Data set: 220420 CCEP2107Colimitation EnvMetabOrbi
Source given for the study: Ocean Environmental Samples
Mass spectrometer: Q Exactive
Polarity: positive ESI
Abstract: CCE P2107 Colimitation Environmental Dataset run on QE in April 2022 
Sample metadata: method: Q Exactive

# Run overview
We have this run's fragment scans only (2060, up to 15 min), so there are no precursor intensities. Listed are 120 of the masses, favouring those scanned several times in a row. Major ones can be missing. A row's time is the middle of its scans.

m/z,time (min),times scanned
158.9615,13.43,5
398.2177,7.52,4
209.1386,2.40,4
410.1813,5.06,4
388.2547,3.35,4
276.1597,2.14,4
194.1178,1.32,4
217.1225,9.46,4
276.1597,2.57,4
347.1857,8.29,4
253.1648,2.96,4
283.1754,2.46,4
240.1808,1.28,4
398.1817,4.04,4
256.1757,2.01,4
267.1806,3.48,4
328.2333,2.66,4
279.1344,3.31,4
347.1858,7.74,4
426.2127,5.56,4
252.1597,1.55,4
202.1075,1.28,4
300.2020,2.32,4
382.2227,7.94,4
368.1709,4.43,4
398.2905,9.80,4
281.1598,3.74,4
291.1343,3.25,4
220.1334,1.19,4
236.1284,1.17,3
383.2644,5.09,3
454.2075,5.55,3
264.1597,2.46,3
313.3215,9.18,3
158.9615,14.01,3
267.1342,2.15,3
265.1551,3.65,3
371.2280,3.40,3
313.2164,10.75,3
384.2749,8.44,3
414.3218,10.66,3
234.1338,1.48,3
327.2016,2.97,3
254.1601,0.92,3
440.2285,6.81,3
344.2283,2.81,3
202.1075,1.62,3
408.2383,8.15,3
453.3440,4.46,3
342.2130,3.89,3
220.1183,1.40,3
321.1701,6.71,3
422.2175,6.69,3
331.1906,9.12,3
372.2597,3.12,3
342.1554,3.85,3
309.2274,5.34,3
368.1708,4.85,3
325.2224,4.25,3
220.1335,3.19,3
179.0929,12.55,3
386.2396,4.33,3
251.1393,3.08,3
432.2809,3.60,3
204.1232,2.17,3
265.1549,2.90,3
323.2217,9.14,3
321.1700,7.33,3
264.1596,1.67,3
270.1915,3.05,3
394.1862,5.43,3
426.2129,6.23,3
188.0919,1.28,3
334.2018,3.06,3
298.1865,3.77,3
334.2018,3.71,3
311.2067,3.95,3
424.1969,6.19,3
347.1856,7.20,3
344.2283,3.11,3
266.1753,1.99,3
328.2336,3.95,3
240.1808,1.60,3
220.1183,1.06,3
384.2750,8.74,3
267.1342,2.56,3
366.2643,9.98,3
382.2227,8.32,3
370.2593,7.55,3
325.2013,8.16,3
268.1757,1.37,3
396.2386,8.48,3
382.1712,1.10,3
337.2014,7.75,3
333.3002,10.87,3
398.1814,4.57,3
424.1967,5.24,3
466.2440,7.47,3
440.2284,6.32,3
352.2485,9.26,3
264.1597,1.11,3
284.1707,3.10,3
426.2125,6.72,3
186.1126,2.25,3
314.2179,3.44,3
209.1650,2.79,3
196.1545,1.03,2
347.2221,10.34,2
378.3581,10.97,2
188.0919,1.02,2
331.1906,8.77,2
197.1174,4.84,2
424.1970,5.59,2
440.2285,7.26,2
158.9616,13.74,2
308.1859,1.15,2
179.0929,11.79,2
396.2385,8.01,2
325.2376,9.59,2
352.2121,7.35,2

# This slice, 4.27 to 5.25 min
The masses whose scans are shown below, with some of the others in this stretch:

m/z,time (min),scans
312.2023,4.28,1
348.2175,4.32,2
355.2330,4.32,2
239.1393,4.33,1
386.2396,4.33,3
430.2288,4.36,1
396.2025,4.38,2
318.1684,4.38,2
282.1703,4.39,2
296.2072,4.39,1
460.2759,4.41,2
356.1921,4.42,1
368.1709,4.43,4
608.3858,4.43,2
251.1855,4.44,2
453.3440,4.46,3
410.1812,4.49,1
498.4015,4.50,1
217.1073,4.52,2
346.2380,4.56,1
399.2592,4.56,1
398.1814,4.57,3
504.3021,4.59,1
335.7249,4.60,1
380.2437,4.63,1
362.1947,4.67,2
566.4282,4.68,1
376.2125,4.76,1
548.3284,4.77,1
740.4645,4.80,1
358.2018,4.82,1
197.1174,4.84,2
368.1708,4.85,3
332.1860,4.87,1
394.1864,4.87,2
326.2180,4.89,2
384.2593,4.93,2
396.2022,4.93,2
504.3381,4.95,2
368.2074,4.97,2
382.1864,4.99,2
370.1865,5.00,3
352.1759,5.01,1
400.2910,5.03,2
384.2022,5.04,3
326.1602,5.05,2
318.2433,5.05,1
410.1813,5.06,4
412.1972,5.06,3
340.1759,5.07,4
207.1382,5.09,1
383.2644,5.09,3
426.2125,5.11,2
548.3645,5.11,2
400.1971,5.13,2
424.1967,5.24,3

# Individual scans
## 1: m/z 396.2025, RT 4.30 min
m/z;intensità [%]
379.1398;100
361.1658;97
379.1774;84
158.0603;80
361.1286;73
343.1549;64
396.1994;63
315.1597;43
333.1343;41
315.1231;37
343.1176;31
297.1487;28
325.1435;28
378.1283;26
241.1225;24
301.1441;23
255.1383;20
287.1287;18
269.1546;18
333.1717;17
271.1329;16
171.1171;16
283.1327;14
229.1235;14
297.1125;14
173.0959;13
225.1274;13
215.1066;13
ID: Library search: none. No formula scored well. Mass differences fit H2O + NH3 to 361.1658. Fragments with one fitting formula: 173.0959 C12H13O+, 171.1171 C13H15+.

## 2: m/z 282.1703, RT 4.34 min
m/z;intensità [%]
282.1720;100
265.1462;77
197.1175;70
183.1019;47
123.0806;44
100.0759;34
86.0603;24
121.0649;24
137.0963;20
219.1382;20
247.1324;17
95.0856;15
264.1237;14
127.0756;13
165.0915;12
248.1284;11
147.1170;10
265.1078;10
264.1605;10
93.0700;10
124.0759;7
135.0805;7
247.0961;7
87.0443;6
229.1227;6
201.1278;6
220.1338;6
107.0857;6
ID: The ion is C15H24NO4+.
Fragment ions: 86.0603 = C4H8NO+ | 87.0443 = C4H7O2+ | 93.0700 = C7H9+ | 95.0856 = C7H11+ | 100.0759 = C5H10NO+ | 107.0857 = C8H11+ | 121.0649 = C8H9O+ | 123.0806 = C8H11O+ | 124.0759 = C7H10NO+ | 127.0756 = C7H11O2+ | 135.0805 = C9H11O+ | 137.0963 = C9H13O+ | 147.1170 = C11H15+ | 165.0915 = C10H13O2+ | 183.1019 = C10H15O3+ (C5H9NO lost) | 197.1175 = C11H17O3+ (C4H7NO lost) | 201.1278 = C14H17O+ | 219.1382 = C14H19O2+ (CH5NO2 lost) | 220.1338 = C13H18NO2+ (C2H6O2 lost) | 229.1227 = C15H17O2+ (2 H2O + NH3 lost) | 247.1324 = C15H19O3+ (H2O + NH3 lost) | 248.1284 = C14H18NO3+ | 264.1605 = C15H22NO3+ (H2O lost) | 282.1720 = C15H24NO4+ (precursor)

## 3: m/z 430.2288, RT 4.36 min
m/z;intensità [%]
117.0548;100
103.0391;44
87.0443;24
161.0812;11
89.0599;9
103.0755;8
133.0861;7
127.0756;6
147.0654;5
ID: Likely COC(=O)COCCOCCOCCOCCOCCOCCOCC(=O)O (C17H32O11, [M+NH4]+). Class: Carboxylic acids and derivatives.
Structure candidates for C17H32O11 [M+NH4]+, most likely first: COC(=O)COCCOCCOCCOCCOCCOCCOCC(=O)O (0.73) | other (0.27)
Fragment ions: 87.0443 = C4H7O2+ | 89.0599 = C4H9O2+ | 103.0391 = C4H7O3+ | 103.0755 = C5H11O2+ | 117.0548 = C5H9O3+ from *CCOCC(=O)OC | 127.0756 = C7H11O2+ | 133.0861 = C6H13O3+ | 147.0654 = C6H11O4+ | 161.0812 = C7H13O4+ from *CCOCCOCC(=O)OC

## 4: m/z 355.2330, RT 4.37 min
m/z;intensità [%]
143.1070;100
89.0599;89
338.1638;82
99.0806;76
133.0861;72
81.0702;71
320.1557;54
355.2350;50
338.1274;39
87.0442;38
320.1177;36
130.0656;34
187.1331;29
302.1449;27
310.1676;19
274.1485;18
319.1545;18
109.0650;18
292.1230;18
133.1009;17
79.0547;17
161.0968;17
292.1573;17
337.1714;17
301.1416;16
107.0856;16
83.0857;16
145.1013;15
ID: Likely formula C16H34O8 ([M+H]+, ion C16H35O8+). Class: Organooxygen compounds. A better scan would help confirm this.
Structure candidates for C16H34O8 [M+H]+, most likely first: CCC(CO)(COCCOCCO)COCCOCCOCCO (in silico) (0.13) | other (0.87)
Fragment ions: 79.0547 = C6H7+ | 81.0702 = C6H9+ | 83.0857 = C6H11+ | 87.0442 = C4H7O2+ | 89.0599 = C4H9O2+ | 99.0806 = C6H11O+ | 107.0856 = C8H11+ | 109.0650 = C7H9O+ | 133.0861 = C6H13O3+ | 133.1009 = C10H13+ | 143.1070 = C8H15O2+ | 145.1013 = C11H13+ | 161.0968 = C11H13O+ | 187.1331 = C10H19O3+ | 355.2350 = C16H35O8+ (precursor)

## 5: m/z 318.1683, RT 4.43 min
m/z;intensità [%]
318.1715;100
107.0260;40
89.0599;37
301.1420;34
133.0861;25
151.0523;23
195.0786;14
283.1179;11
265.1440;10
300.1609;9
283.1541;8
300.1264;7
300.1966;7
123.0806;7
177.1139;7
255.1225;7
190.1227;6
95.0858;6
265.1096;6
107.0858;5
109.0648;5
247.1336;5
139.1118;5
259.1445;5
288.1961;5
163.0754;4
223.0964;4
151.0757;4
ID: The ion is C12H29ClNO6+.
Fragment ions: 89.0599 = C4H9O2+ | 95.0858 = C7H11+ | 107.0260 = C4H8ClO+ | 107.0858 = C8H11+ | 109.0648 = C7H9O+ | 123.0806 = C8H11O+ | 133.0861 = C6H13O3+ | 139.1118 = C9H15O+ | 151.0523 = C6H12ClO2+ | 151.0757 = C9H11O2+ | 301.1420 = C12H26ClO6+ (NH3 lost) | 318.1715 = C12H29ClNO6+ (precursor)

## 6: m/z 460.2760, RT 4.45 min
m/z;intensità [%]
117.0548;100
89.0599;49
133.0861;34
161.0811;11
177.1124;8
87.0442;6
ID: Likely COC(=O)COCCOCCOCCOCCOCCOCCOCCOCCO (C19H38O11, [M+NH4]+). Class: Carboxylic acids and derivatives.
Structure candidates for C19H38O11 [M+NH4]+, most likely first: COC(=O)COCCOCCOCCOCCOCCOCCOCCOCCO (0.74) | O=C(O)CCOCCOCCOCCOCCOCCOCCOCCOCCO (0.05) | other (0.21)
Fragment ions: 87.0442 = C4H7O2+ | 89.0599 = C4H9O2+ from *CCOCCO | 117.0548 = C5H9O3+ | 133.0861 = C6H13O3+ from *CCOCCOCCO | 161.0811 = C7H13O4+ | 177.1124 = C8H17O4+ from *CCOCCOCCOCCO

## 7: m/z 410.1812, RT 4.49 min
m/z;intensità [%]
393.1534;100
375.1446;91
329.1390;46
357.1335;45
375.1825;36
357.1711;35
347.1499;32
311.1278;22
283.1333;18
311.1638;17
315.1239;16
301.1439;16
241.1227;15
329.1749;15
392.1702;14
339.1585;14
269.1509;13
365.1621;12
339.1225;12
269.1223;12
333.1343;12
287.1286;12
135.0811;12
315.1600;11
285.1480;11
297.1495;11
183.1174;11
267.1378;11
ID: Likely formula C20H24O8 ([M+NH4]+, ion C20H28NO8+).
Fragment ions: 135.0811 = C9H11O+ | 183.1174 = C14H15+ | 241.1227 = C16H17O2+ | 267.1378 = C18H19O2+ | 283.1333 = C18H19O3+ | 285.1480 = C18H21O3+ | 287.1286 = C17H19O4+ | 297.1495 = C19H21O3+ | 301.1439 = C18H21O4+ | 311.1278 = C19H19O4+ | 315.1239 = C18H19O5+ | 315.1600 = C19H23O4+ (CH5NO4 lost) | 329.1390 = C19H21O5+ | 333.1343 = C18H21O6+ (C2H7NO2 lost) | 339.1225 = C20H19O5+ | 347.1499 = C19H23O6+ (CH5NO2 lost) | 357.1335 = C20H21O6+ (2 H2O + NH3 lost) | 375.1446 = C20H23O7+ (H2O + NH3 lost) | 392.1702 = C20H26NO7+ (H2O lost)

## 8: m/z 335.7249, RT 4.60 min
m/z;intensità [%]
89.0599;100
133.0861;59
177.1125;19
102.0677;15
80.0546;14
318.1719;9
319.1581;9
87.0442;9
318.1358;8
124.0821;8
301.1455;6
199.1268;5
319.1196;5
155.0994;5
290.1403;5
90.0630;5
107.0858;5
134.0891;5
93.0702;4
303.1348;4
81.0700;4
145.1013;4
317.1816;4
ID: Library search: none. No formula scored well. Fragments with one fitting formula: 133.0861 C6H13O3+, 89.0599 C4H9O2+, 87.0442 C4H7O2+. Commonly read as 133.0861 (polyethylene glycol unit), 89.0599 (polyethylene glycol unit), though other structures fit.

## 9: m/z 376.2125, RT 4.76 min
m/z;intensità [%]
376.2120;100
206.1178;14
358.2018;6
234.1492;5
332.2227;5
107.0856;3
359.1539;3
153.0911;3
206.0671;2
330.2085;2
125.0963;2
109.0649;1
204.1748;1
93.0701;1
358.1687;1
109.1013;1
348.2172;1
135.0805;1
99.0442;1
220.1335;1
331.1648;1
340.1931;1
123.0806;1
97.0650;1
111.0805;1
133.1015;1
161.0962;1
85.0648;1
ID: Likely formula C21H29NO5 ([M+H]+, ion C21H30NO5+).
Structure candidates for C21H29NO5 [M+H]+, most likely first: CCC1C2C(CCCN3C(C4CCC(=O)O4)CCC23)OC12C=C(C)C(=O)O2 (0.27) | other (0.73)
Fragment ions: 85.0648 = C5H9O+ | 93.0701 = C7H9+ | 97.0650 = C6H9O+ | 99.0442 = C5H7O2+ | 107.0856 = C8H11+ | 109.0649 = C7H9O+ | 109.1013 = C8H13+ | 111.0805 = C7H11O+ | 123.0806 = C8H11O+ | 125.0963 = C8H13O+ | 133.1015 = C10H13+ | 135.0805 = C9H11O+ | 153.0911 = C9H13O2+ | 161.0962 = C11H13O+ | 204.1748 = C14H22N+ | 206.1178 = C12H16NO2+ | 220.1335 = C13H18NO2+ | 234.1492 = C14H20NO2+ | 332.2227 = C20H30NO3+ (CO2 lost) | 348.2172 = C20H30NO4+ (CO lost) | 358.2018 = C21H28NO4+ (H2O lost) | 376.2120 = C21H30NO5+ (precursor)

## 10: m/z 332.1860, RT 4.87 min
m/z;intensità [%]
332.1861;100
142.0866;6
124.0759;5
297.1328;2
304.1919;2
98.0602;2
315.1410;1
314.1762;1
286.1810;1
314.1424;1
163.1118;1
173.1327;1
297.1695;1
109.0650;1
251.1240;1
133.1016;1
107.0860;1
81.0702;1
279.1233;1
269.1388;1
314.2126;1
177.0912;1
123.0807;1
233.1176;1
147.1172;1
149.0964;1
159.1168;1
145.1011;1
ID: The ion is C19H26NO4+.
Fragment ions: 81.0702 = C6H9+ | 98.0602 = C5H8NO+ | 107.0860 = C8H11+ | 109.0650 = C7H9O+ | 123.0807 = C8H11O+ | 124.0759 = C7H10NO+ | 133.1016 = C10H13+ | 142.0866 = C7H12NO2+ | 145.1011 = C11H13+ | 147.1172 = C11H15+ | 149.0964 = C10H13O+ | 159.1168 = C12H15+ | 163.1118 = C11H15O+ | 173.1327 = C13H17+ | 177.0912 = C11H13O2+ | 233.1176 = C14H17O3+ (C5H9NO lost) | 286.1810 = C18H24NO2+ (CH2O2 lost) | 304.1919 = C18H26NO3+ (CO lost) | 314.1762 = C19H24NO3+ (H2O lost) | 332.1861 = C19H26NO4+ (precursor)

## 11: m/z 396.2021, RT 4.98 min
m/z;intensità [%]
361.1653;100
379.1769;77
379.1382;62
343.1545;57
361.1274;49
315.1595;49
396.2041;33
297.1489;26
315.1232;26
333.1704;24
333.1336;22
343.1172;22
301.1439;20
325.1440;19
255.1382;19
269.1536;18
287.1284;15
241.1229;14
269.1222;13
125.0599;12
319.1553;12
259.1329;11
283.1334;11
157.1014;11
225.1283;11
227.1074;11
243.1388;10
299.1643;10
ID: Likely formula C20H26O7 ([M+NH4]+, ion C20H30NO7+).
Fragment ions: 125.0599 = C7H9O2+ | 157.1014 = C12H13+ | 243.1388 = C16H19O2+ | 255.1382 = C17H19O2+ | 259.1329 = C16H19O3+ | 269.1536 = C18H21O2+ | 283.1334 = C18H19O3+ | 287.1284 = C17H19O4+ | 297.1489 = C19H21O3+ | 299.1643 = C19H23O3+ | 301.1439 = C18H21O4+ | 315.1232 = C18H19O5+ | 315.1595 = C19H23O4+ | 319.1553 = C18H23O5+ (C2H7NO2 lost) | 325.1440 = C20H21O4+ | 333.1336 = C18H21O6+ | 333.1704 = C19H25O5+ (CH5NO2 lost) | 343.1545 = C20H23O5+ (2 H2O + NH3 lost) | 361.1653 = C20H25O6+ (H2O + NH3 lost) | 396.2041 = C20H30NO7+ (precursor)

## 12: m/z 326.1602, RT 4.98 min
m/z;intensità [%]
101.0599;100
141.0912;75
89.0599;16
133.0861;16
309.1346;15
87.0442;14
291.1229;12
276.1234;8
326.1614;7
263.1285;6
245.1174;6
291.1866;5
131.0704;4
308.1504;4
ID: The ion is C16H24NO6+.
Fragment ions: 87.0442 = C4H7O2+ | 89.0599 = C4H9O2+ | 101.0599 = C5H9O2+ | 131.0704 = C6H11O3+ | 133.0861 = C6H13O3+ | 141.0912 = C8H13O2+ | 245.1174 = C15H17O3+ | 263.1285 = C15H19O4+ (CH5NO2 lost) | 276.1234 = C15H18NO4+ | 291.1229 = C16H19O5+ (H2O + NH3 lost) | 308.1504 = C16H22NO5+ (H2O lost) | 309.1346 = C16H21O6+ (NH3 lost) | 326.1614 = C16H24NO6+ (precursor)

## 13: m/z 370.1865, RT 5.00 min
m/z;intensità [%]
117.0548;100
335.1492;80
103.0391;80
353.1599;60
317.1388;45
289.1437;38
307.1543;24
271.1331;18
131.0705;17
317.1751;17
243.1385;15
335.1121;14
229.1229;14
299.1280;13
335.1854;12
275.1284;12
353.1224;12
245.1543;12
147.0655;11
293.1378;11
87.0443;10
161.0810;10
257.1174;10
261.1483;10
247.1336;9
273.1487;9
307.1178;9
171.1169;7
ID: Likely formula C18H24O7 ([M+NH4]+, ion C18H28NO7+).
Fragment ions: 87.0443 = C4H7O2+ | 103.0391 = C4H7O3+ | 117.0548 = C5H9O3+ | 131.0705 = C6H11O3+ | 147.0655 = C6H11O4+ | 161.0810 = C7H13O4+ | 171.1169 = C13H15+ | 229.1229 = C15H17O2+ | 243.1385 = C16H19O2+ | 245.1543 = C16H21O2+ | 247.1336 = C15H19O3+ | 257.1174 = C16H17O3+ | 261.1483 = C16H21O3+ | 271.1331 = C17H19O3+ | 273.1487 = C17H21O3+ | 275.1284 = C16H19O4+ | 289.1437 = C17H21O4+ | 293.1378 = C16H21O5+ (C2H7NO2 lost) | 299.1280 = C18H19O4+ | 307.1178 = C16H19O6+ | 307.1543 = C17H23O5+ (CH5NO2 lost) | 317.1388 = C18H21O5+ (2 H2O + NH3 lost) | 335.1492 = C18H23O6+ (H2O + NH3 lost) | 353.1599 = C18H25O7+ (NH3 lost)

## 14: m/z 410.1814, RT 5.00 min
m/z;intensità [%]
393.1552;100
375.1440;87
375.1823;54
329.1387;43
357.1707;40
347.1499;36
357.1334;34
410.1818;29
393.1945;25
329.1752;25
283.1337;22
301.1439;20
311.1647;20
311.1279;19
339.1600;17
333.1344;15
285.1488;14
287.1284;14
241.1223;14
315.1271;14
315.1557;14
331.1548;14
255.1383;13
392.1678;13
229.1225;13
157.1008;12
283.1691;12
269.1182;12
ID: Likely formula C20H24O8 ([M+NH4]+, ion C20H28NO8+).
Fragment ions: 157.1008 = C12H13+ | 229.1225 = C15H17O2+ | 241.1223 = C16H17O2+ | 255.1383 = C17H19O2+ | 269.1182 = C17H17O3+ | 283.1337 = C18H19O3+ | 283.1691 = C19H23O2+ | 285.1488 = C18H21O3+ | 287.1284 = C17H19O4+ | 301.1439 = C18H21O4+ | 311.1279 = C19H19O4+ | 329.1387 = C19H21O5+ | 331.1548 = C19H23O5+ (CH5NO3 lost) | 333.1344 = C18H21O6+ (C2H7NO2 lost) | 347.1499 = C19H23O6+ (CH5NO2 lost) | 357.1334 = C20H21O6+ (2 H2O + NH3 lost) | 375.1440 = C20H23O7+ (H2O + NH3 lost) | 393.1552 = C20H25O8+ (NH3 lost) | 410.1818 = C20H28NO8+ (precursor)

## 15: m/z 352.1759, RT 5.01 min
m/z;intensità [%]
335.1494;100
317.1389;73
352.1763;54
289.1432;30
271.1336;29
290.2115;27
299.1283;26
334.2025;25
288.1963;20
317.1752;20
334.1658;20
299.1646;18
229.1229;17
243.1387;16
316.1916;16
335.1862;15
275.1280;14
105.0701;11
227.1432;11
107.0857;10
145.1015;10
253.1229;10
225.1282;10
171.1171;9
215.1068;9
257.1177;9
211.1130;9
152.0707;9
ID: The ion is C18H26NO6+.
Fragment ions: 105.0701 = C8H9+ | 107.0857 = C8H11+ | 145.1015 = C11H13+ | 152.0707 = C8H10NO2+ | 171.1171 = C13H15+ | 215.1068 = C14H15O2+ | 225.1282 = C16H17O+ | 227.1432 = C16H19O+ | 229.1229 = C15H17O2+ | 243.1387 = C16H19O2+ | 253.1229 = C17H17O2+ | 257.1177 = C16H17O3+ | 271.1336 = C17H19O3+ | 275.1280 = C16H19O4+ (C2H7NO2 lost) | 289.1432 = C17H21O4+ (CH5NO2 lost) | 299.1283 = C18H19O4+ (2 H2O + NH3 lost) | 317.1389 = C18H21O5+ (H2O + NH3 lost) | 334.1658 = C18H24NO5+ (H2O lost) | 335.1494 = C18H23O6+ (NH3 lost) | 352.1763 = C18H26NO6+ (precursor)

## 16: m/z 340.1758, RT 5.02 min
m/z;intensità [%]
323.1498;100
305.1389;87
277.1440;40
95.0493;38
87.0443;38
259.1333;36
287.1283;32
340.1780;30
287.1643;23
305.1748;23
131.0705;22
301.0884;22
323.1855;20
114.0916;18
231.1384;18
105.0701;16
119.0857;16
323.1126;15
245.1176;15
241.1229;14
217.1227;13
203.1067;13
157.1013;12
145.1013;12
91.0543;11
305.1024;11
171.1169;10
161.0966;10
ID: The ion is C17H26NO6+.
Fragment ions: 87.0443 = C4H7O2+ | 91.0543 = C7H7+ | 95.0493 = C6H7O+ | 105.0701 = C8H9+ | 119.0857 = C9H11+ | 131.0705 = C6H11O3+ | 145.1013 = C11H13+ | 157.1013 = C12H13+ | 161.0966 = C11H13O+ | 171.1169 = C13H15+ | 203.1067 = C13H15O2+ | 217.1227 = C14H17O2+ | 231.1384 = C15H19O2+ | 241.1229 = C16H17O2+ | 245.1176 = C15H17O3+ | 259.1333 = C16H19O3+ | 277.1440 = C16H21O4+ (CH5NO2 lost) | 287.1283 = C17H19O4+ (2 H2O + NH3 lost) | 305.1389 = C17H21O5+ (H2O + NH3 lost) | 323.1498 = C17H23O6+ (NH3 lost) | 340.1780 = C17H26NO6+ (precursor)

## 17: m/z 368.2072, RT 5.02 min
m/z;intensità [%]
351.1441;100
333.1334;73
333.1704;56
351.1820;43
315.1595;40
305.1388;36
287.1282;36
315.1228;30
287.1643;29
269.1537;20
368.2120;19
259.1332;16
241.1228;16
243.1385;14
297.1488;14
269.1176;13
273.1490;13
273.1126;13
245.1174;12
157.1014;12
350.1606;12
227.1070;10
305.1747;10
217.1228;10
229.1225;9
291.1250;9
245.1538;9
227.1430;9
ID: Likely formula C19H26O6 ([M+NH4]+, ion C19H30NO6+).
Fragment ions: 157.1014 = C12H13+ | 217.1228 = C14H17O2+ | 227.1430 = C16H19O+ | 241.1228 = C16H17O2+ | 243.1385 = C16H19O2+ | 245.1538 = C16H21O2+ | 259.1332 = C16H19O3+ | 269.1176 = C17H17O3+ | 269.1537 = C18H21O2+ | 273.1126 = C16H17O4+ | 273.1490 = C17H21O3+ | 287.1282 = C17H19O4+ | 287.1643 = C18H23O3+ | 297.1488 = C19H21O3+ | 305.1388 = C17H21O5+ | 305.1747 = C18H25O4+ (CH5NO2 lost) | 315.1595 = C19H23O4+ (2 H2O + NH3 lost) | 333.1704 = C19H25O5+ (H2O + NH3 lost)

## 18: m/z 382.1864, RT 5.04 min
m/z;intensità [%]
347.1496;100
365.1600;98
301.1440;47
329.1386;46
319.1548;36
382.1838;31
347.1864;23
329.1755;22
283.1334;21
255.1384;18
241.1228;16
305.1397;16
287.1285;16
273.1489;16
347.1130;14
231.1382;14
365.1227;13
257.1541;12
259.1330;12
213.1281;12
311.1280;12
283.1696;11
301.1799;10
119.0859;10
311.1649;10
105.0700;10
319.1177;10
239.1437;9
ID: Likely formula C19H24O7 ([M+NH4]+, ion C19H28NO7+).
Fragment ions: 105.0700 = C8H9+ | 119.0859 = C9H11+ | 213.1281 = C15H17O+ | 231.1382 = C15H19O2+ | 239.1437 = C17H19O+ | 241.1228 = C16H17O2+ | 255.1384 = C17H19O2+ | 257.1541 = C17H21O2+ | 259.1330 = C16H19O3+ | 273.1489 = C17H21O3+ | 283.1334 = C18H19O3+ | 287.1285 = C17H19O4+ | 301.1440 = C18H21O4+ | 305.1397 = C17H21O5+ (C2H7NO2 lost) | 311.1280 = C19H19O4+ | 319.1177 = C17H19O6+ | 319.1548 = C18H23O5+ (CH5NO2 lost) | 329.1386 = C19H21O5+ (2 H2O + NH3 lost) | 347.1496 = C19H23O6+ (H2O + NH3 lost) | 365.1600 = C19H25O7+ (NH3 lost) | 382.1838 = C19H28NO7+ (precursor)

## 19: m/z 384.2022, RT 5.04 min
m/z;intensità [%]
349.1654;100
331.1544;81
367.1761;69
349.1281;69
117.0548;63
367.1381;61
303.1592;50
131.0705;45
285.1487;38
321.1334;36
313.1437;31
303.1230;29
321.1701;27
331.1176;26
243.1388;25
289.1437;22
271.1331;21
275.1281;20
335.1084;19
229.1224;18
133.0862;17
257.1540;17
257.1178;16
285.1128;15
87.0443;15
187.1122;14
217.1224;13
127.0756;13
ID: Likely formula C19H26O7 ([M+NH4]+, ion C19H30NO7+).
Fragment ions: 87.0443 = C4H7O2+ | 117.0548 = C5H9O3+ | 127.0756 = C7H11O2+ | 131.0705 = C6H11O3+ | 133.0862 = C6H13O3+ | 187.1122 = C13H15O+ | 217.1224 = C14H17O2+ | 243.1388 = C16H19O2+ | 257.1178 = C16H17O3+ | 257.1540 = C17H21O2+ | 271.1331 = C17H19O3+ | 275.1281 = C16H19O4+ | 285.1128 = C17H17O4+ | 285.1487 = C18H21O3+ | 289.1437 = C17H21O4+ | 303.1230 = C17H19O5+ | 303.1592 = C18H23O4+ | 313.1437 = C19H21O4+ | 321.1334 = C17H21O6+ | 321.1701 = C18H25O5+ (CH5NO2 lost) | 331.1544 = C19H23O5+ (2 H2O + NH3 lost) | 349.1654 = C19H25O6+ (H2O + NH3 lost) | 367.1761 = C19H27O7+ (NH3 lost)

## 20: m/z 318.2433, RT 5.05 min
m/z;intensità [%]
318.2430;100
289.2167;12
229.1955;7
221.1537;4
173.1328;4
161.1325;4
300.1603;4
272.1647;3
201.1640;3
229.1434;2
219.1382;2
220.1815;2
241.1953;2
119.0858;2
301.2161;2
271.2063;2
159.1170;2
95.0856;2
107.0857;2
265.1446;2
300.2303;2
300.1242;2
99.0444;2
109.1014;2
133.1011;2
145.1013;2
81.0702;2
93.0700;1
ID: The ion is C20H32NO2+.
Fragment ions: 81.0702 = C6H9+ | 93.0700 = C7H9+ | 95.0856 = C7H11+ | 99.0444 = C5H7O2+ | 107.0857 = C8H11+ | 109.1014 = C8H13+ | 119.0858 = C9H11+ | 133.1011 = C10H13+ | 145.1013 = C11H13+ | 159.1170 = C12H15+ | 161.1325 = C12H17+ | 173.1328 = C13H17+ | 201.1640 = C15H21+ | 219.1382 = C14H19O2+ (C6H13N lost) | 220.1815 = C15H24O+• | 221.1537 = C14H21O2+ (C6H11N lost) | 229.1955 = C17H25+ (C3H7NO2 lost) | 241.1953 = C18H25+ (C2H7NO2 lost) | 271.2063 = C19H27O+ (CH5NO lost) | 289.2167 = C19H29O2+ (CH3N lost) | 301.2161 = C20H29O2+ (NH3 lost) | 318.2430 = C20H32NO2+ (precursor)

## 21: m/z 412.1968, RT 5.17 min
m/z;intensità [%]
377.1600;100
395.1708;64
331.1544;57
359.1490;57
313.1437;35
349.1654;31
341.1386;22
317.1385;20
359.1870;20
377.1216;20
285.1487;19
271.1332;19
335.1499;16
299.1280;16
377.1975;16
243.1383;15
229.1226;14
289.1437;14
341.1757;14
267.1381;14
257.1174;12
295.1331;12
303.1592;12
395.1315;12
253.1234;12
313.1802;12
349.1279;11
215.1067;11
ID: Likely formula C20H26O8 ([M+NH4]+, ion C20H30NO8+).
Fragment ions: 215.1067 = C14H15O2+ | 229.1226 = C15H17O2+ | 243.1383 = C16H19O2+ | 253.1234 = C17H17O2+ | 267.1381 = C18H19O2+ | 271.1332 = C17H19O3+ | 285.1487 = C18H21O3+ | 289.1437 = C17H21O4+ | 295.1331 = C19H19O3+ | 299.1280 = C18H19O4+ | 303.1592 = C18H23O4+ | 313.1437 = C19H21O4+ | 317.1385 = C18H21O5+ | 331.1544 = C19H23O5+ | 335.1499 = C18H23O6+ (C2H7NO2 lost) | 341.1386 = C20H21O5+ | 349.1279 = C18H21O7+ | 349.1654 = C19H25O6+ (CH5NO2 lost) | 359.1490 = C20H23O6+ (2 H2O + NH3 lost) | 377.1600 = C20H25O7+ (H2O + NH3 lost) | 395.1708 = C20H27O8+ (NH3 lost)

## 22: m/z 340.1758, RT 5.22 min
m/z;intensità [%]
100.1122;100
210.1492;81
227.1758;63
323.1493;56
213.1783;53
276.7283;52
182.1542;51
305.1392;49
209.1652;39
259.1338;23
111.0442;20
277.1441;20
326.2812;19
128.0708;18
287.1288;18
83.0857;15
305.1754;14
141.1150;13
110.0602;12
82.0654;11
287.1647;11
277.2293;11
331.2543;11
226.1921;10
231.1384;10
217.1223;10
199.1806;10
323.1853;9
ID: The ion is C17H26NO6+.
Fragment ions: 83.0857 = C6H11+ | 111.0442 = C6H7O2+ | 182.1542 = C11H20NO+ | 210.1492 = C12H20NO2+ | 217.1223 = C14H17O2+ | 231.1384 = C15H19O2+ | 259.1338 = C16H19O3+ | 277.1441 = C16H21O4+ (CH5NO2 lost) | 287.1288 = C17H19O4+ (2 H2O + NH3 lost) | 305.1392 = C17H21O5+ (H2O + NH3 lost) | 323.1493 = C17H23O6+ (NH3 lost)

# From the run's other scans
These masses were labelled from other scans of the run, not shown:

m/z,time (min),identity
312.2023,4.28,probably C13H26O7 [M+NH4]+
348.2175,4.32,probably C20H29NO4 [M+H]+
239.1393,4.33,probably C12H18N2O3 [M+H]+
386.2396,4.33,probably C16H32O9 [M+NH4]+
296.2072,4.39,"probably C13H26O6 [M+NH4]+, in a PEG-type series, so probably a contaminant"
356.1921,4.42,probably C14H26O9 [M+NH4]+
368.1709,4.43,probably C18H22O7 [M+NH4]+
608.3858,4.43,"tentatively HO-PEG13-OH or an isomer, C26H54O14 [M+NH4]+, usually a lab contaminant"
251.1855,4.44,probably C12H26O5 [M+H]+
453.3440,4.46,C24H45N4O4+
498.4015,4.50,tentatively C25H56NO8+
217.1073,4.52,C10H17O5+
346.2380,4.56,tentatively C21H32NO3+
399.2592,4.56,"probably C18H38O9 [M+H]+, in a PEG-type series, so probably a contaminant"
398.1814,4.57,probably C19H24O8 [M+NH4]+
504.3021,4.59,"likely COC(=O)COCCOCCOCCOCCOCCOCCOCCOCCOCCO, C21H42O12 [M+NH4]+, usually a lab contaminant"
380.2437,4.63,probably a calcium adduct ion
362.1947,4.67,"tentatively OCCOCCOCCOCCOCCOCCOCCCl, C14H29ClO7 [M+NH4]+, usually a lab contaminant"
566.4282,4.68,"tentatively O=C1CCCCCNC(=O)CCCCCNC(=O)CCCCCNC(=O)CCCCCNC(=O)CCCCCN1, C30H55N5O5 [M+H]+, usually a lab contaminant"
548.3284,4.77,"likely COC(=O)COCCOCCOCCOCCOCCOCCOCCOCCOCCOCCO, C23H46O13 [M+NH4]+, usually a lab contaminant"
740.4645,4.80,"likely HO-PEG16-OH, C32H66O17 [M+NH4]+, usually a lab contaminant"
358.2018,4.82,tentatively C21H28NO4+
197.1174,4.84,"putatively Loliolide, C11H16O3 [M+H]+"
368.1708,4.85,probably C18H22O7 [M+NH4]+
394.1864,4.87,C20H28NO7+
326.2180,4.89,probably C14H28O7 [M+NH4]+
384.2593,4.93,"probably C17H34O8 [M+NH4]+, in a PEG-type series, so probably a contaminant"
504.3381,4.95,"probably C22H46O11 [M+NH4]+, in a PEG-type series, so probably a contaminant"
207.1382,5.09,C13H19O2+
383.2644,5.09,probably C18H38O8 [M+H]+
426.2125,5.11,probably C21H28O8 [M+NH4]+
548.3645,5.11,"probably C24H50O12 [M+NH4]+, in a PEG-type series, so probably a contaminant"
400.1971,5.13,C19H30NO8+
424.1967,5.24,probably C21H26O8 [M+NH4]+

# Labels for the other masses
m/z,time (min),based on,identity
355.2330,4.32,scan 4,"probably C16H34O8 [M+H]+, in a PEG-type series, so probably a contaminant"
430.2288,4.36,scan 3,"likely COC(=O)COCCOCCOCCOCCOCCOCCOCC(=O)O, C17H32O11 [M+NH4]+, usually a lab contaminant"
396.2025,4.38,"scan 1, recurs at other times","unknown (perhaps background, or a peak's tail)"
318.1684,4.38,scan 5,C12H29ClNO6+
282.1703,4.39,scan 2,C15H24NO4+
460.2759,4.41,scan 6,"likely COC(=O)COCCOCCOCCOCCOCCOCCOCCOCCO, C19H38O11 [M+NH4]+, usually a lab contaminant"
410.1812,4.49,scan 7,probably C20H24O8 [M+NH4]+
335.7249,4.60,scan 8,unknown
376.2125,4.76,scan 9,probably C21H29NO5 [M+H]+
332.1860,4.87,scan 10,C19H26NO4+
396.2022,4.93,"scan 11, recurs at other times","probably C20H26O7 [M+NH4]+ (perhaps background, or a peak's tail)"
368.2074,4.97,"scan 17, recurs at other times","probably C19H26O6 [M+NH4]+ (perhaps background, or a peak's tail)"
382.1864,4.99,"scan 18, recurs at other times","probably C19H24O7 [M+NH4]+ (perhaps background, or a peak's tail)"
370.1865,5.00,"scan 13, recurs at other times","probably C18H24O7 [M+NH4]+ (perhaps background, or a peak's tail)"
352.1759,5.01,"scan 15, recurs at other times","C18H26NO6+ (perhaps background, or a peak's tail)"
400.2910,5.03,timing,probably [M+NH4]+ of the molecule that gives 383.2644 (C18H38O8)
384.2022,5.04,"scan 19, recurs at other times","probably C19H26O7 [M+NH4]+ (perhaps background, or a peak's tail)"
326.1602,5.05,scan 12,C16H24NO6+
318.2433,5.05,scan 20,C20H32NO2+
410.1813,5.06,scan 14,probably C20H24O8 [M+NH4]+
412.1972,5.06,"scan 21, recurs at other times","probably C20H26O8 [M+NH4]+ (perhaps background, or a peak's tail)"
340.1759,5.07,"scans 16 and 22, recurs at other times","C17H26NO6+ (perhaps background, or a peak's tail)"

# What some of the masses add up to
- At 5.09 min, 2 masses probably come from one molecule, C18H38O8: 383.2644 [M+H]+ and 400.2910 [M+NH4]+.